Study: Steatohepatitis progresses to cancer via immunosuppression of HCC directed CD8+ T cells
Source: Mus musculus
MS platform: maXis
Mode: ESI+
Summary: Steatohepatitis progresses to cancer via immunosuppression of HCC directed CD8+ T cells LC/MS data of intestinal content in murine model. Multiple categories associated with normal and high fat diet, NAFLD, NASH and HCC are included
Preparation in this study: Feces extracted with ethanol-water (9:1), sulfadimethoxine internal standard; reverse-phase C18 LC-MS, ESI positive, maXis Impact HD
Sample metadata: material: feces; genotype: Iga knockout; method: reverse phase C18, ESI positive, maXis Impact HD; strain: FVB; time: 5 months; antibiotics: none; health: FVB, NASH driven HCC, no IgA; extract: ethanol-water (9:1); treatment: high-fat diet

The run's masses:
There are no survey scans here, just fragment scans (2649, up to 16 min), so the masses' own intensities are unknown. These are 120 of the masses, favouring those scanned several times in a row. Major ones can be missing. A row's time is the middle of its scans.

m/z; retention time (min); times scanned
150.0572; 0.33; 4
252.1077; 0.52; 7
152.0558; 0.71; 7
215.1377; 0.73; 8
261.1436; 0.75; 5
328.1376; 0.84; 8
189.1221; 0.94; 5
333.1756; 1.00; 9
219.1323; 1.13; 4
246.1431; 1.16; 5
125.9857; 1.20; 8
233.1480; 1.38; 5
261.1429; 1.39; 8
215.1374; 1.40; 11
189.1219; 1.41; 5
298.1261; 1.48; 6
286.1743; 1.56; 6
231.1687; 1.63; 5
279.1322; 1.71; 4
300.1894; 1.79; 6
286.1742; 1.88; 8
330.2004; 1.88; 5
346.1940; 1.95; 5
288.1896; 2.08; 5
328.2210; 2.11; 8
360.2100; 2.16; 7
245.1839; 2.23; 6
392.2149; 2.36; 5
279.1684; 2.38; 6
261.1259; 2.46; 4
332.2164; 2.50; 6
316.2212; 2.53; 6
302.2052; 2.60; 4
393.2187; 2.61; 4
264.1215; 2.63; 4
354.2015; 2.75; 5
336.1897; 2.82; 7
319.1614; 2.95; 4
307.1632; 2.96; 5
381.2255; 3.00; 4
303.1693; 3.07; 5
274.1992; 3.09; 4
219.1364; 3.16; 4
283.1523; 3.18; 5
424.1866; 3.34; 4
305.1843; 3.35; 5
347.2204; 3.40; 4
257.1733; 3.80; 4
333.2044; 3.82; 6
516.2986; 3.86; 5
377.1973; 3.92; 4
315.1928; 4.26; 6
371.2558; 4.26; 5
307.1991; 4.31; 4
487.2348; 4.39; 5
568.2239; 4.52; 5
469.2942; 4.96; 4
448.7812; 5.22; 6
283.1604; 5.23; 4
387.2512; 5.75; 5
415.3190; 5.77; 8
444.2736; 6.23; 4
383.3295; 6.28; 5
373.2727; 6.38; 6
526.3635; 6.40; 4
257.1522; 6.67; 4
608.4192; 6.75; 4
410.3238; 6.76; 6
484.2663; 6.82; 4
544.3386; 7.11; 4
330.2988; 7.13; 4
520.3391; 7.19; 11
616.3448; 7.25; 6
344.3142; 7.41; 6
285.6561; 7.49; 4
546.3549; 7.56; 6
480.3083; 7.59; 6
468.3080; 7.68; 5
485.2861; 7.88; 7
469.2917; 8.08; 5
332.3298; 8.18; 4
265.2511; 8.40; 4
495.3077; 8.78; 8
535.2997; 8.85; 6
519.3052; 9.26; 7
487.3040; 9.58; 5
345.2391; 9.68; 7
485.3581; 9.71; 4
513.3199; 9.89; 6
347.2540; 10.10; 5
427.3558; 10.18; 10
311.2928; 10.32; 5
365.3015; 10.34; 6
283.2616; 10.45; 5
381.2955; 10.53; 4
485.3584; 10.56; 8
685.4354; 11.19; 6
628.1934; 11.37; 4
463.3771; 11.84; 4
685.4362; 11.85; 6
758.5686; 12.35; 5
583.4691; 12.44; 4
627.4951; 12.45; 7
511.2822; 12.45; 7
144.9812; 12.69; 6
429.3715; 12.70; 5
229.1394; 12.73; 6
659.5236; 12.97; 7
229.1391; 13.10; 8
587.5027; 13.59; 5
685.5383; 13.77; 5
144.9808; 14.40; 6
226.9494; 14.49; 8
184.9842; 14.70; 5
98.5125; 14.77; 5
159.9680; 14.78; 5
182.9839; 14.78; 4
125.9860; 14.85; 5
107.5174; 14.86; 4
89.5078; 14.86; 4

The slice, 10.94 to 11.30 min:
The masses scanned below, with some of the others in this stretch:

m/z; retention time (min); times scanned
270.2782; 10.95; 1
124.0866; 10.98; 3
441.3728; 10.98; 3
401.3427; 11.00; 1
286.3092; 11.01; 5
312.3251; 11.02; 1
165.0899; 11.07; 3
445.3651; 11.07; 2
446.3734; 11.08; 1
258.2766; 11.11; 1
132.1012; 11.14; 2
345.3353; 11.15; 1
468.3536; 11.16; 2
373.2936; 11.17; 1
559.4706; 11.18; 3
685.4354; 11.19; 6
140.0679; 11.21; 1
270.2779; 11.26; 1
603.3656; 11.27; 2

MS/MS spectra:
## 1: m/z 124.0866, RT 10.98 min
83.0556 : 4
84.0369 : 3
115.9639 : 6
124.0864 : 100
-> Ion formula C6H10N3+; adduct and structure open. This scan alone may not settle the call.

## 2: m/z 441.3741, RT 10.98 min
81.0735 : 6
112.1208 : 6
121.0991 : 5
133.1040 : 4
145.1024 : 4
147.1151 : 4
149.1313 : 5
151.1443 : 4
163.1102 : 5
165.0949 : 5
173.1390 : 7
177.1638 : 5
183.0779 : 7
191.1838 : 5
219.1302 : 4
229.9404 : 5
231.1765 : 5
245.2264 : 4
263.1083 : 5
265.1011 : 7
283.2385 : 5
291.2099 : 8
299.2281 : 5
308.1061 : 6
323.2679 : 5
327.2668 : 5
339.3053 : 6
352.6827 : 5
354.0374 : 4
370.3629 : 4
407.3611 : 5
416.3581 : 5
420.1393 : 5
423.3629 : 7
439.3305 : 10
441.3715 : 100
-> Mass differences fit H2O to 423.3629. Best ion formula, uncertain: C30H49O2+. This scan alone may not settle the call.

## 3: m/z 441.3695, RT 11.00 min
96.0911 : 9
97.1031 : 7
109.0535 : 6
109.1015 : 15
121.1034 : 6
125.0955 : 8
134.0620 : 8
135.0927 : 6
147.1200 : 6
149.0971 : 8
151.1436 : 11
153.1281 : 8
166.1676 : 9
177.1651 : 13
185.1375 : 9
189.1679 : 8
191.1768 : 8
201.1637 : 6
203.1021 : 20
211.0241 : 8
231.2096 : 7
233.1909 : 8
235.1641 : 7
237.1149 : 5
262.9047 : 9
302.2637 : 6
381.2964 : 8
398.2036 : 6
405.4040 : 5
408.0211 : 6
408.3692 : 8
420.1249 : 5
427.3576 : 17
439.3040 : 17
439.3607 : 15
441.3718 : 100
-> Best ion formula, uncertain: C30H49O2+.

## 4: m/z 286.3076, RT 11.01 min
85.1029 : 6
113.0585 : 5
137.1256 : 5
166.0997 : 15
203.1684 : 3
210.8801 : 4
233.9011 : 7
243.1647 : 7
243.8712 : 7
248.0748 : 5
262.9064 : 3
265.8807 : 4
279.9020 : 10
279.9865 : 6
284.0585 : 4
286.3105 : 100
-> Best ion formula, uncertain: C18H40NO+. This scan alone may not settle the call.

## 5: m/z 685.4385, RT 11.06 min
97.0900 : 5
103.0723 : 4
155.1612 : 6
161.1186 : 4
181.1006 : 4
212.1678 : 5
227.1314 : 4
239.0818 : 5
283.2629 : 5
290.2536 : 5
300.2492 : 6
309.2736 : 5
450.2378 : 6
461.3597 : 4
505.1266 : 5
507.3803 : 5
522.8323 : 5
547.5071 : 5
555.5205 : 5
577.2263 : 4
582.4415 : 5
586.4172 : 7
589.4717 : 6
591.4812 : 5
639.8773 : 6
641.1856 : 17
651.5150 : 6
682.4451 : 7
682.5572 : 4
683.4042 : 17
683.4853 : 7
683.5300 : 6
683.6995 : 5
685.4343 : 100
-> Best ion formula, uncertain: C42H63NaO4P+. This ion alone may not settle the call.

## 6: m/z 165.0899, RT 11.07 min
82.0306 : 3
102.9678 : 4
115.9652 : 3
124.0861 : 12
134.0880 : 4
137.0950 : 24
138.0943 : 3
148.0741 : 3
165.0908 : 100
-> Mass differences fit CO to 137.0950. Best ion formula, uncertain: C10H13O2+.
Structure candidates for C10H12O2 [M+H]+, most likely first: 4-oxotricyclo[3.3.1.03,7]nonane-1-carbaldehyde, O=CC12CC3CC(C1)C(C2)C3=O, p=0.07; 6-oxotricyclo[3.3.1.03,7]nonane-3-carbaldehyde, O=CC12CC3CC(C1)C(=O)C2C3, p=0.06; 2,3,4,6,7,8-hexahydronaphthalene-1,5-dione, O=C1CCCC2=C1CCCC2=O, p=0.06; not listed, p=0.81

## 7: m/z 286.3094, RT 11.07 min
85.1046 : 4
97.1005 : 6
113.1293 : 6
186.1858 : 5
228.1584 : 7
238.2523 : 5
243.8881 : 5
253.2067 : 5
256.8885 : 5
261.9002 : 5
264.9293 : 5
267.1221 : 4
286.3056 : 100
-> Best ion formula, uncertain: C18H40NO+. This scan alone may not settle the call.

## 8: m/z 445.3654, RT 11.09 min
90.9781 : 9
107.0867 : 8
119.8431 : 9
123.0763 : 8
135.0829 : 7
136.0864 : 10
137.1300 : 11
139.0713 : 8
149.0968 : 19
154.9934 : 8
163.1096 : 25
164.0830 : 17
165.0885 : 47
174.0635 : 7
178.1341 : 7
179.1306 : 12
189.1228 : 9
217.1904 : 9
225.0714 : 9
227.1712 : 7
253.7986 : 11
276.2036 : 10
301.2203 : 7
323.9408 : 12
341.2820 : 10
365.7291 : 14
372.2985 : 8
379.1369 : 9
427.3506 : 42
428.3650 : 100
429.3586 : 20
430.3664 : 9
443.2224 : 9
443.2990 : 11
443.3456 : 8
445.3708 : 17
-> Best ion formula, uncertain: C29H49O3+.

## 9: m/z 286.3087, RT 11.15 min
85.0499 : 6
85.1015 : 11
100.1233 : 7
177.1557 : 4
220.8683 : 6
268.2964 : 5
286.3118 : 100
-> Mass differences fit H2O to 268.2964. Best ion formula, uncertain: C18H40NO+.
Structure candidates for C18H39NO [M+H]+, most likely first: 2-(ethylamino)hexadecan-1-ol, CCCCCCCCCCCCCCC(CO)NCC, p=0.05; not listed, p=0.95

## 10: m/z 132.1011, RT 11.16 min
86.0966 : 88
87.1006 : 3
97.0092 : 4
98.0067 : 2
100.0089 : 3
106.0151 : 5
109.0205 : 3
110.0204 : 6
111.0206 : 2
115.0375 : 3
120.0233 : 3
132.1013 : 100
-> Mass differences fit CH2O2 to 86.0966. Tentatively Leucine, CC(C)CC(N)C(=O)O or a related isomer (C6H13NO2, [M+H]+). Likely class: Carboxylic acids and derivatives. This scan alone may not settle the call.

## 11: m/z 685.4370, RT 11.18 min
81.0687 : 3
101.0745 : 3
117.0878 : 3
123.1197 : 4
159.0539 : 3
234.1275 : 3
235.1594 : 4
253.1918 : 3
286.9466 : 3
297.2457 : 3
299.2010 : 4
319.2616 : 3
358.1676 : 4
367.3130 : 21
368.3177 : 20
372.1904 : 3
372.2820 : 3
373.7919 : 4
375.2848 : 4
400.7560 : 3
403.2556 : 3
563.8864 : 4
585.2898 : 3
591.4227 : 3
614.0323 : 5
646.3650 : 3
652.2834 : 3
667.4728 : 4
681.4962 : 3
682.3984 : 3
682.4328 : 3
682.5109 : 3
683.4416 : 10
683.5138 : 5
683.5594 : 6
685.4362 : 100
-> Best ion formula, uncertain: C42H63NaO4P+. This ion alone may not settle the call.

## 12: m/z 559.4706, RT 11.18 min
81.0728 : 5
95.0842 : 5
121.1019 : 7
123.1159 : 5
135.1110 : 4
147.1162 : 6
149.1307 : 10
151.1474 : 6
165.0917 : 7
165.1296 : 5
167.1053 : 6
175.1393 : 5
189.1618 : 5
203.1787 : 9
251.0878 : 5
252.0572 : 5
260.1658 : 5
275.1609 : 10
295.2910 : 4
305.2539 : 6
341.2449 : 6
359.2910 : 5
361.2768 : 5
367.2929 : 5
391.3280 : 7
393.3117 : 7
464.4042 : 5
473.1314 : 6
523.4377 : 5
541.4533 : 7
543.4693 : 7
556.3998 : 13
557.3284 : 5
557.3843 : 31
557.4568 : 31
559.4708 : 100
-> Best ion formula, uncertain: C36H63O4+. This scan alone may not settle the call.

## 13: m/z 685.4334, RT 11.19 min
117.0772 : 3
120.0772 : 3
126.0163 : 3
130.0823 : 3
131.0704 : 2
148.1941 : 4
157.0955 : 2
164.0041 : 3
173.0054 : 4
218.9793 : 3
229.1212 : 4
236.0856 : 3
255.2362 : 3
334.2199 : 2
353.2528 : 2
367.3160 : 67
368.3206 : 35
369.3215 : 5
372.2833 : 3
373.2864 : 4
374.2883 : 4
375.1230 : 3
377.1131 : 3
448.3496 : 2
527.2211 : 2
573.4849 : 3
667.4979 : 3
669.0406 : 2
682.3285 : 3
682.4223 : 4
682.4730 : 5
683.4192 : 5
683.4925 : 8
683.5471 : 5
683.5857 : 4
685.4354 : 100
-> Best ion formula, uncertain: C42H63NaO4P+. This ion alone may not settle the call.

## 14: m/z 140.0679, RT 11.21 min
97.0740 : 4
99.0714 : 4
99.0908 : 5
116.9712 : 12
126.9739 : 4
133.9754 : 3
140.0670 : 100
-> Ion formula C5H11NNaO2+; adduct and structure open. This ion alone may not settle the call.

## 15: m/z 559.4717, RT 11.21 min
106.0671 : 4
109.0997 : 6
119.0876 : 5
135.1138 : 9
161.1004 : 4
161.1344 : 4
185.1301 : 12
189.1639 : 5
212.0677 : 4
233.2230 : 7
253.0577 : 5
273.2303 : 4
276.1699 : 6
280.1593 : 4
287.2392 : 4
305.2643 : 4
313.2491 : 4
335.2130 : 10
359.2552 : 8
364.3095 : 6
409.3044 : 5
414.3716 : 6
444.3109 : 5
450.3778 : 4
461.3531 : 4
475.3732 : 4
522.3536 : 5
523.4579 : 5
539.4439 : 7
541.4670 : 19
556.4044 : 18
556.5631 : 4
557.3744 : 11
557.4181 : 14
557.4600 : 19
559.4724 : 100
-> Best ion formula, uncertain: C36H63O4+. This scan alone may not settle the call.

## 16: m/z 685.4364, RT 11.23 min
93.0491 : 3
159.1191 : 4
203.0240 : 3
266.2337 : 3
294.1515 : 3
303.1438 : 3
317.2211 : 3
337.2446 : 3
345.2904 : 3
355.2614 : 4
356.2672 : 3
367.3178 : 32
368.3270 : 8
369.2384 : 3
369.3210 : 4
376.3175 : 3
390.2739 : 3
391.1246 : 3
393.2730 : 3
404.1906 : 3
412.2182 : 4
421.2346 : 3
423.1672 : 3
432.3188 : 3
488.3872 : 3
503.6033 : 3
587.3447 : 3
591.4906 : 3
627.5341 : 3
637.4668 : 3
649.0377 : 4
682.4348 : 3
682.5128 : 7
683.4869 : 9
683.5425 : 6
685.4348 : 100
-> Best ion formula, uncertain: C42H63NaO4P+. This ion alone may not settle the call.

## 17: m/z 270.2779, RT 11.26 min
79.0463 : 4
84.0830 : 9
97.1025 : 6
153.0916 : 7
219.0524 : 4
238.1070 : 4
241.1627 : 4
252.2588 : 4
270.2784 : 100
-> Best ion formula, uncertain: C17H36NO+.

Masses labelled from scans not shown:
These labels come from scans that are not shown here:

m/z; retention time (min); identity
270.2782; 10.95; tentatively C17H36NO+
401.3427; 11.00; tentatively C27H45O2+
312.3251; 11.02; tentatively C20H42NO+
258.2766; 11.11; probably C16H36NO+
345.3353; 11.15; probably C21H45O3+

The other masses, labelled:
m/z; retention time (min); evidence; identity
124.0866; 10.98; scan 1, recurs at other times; probably C6H10N3+ (perhaps background, or a peak's tail)
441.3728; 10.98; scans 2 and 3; tentatively C30H49O2+
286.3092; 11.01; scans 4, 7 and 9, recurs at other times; tentatively C18H40NO+ (perhaps background, or a peak's tail)
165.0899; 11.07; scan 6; tentatively C10H13O2+
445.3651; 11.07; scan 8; tentatively C29H49O3+
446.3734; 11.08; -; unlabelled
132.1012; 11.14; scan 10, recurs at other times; tentatively Leucine or an isomer, C6H13NO2 [M+H]+ (perhaps background, or a peak's tail)
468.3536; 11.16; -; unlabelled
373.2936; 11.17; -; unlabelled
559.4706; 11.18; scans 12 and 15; tentatively C36H63O4+
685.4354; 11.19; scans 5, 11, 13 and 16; tentatively C42H63NaO4P+
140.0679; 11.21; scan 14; probably C5H11NNaO2+
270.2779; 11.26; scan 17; tentatively C17H36NO+
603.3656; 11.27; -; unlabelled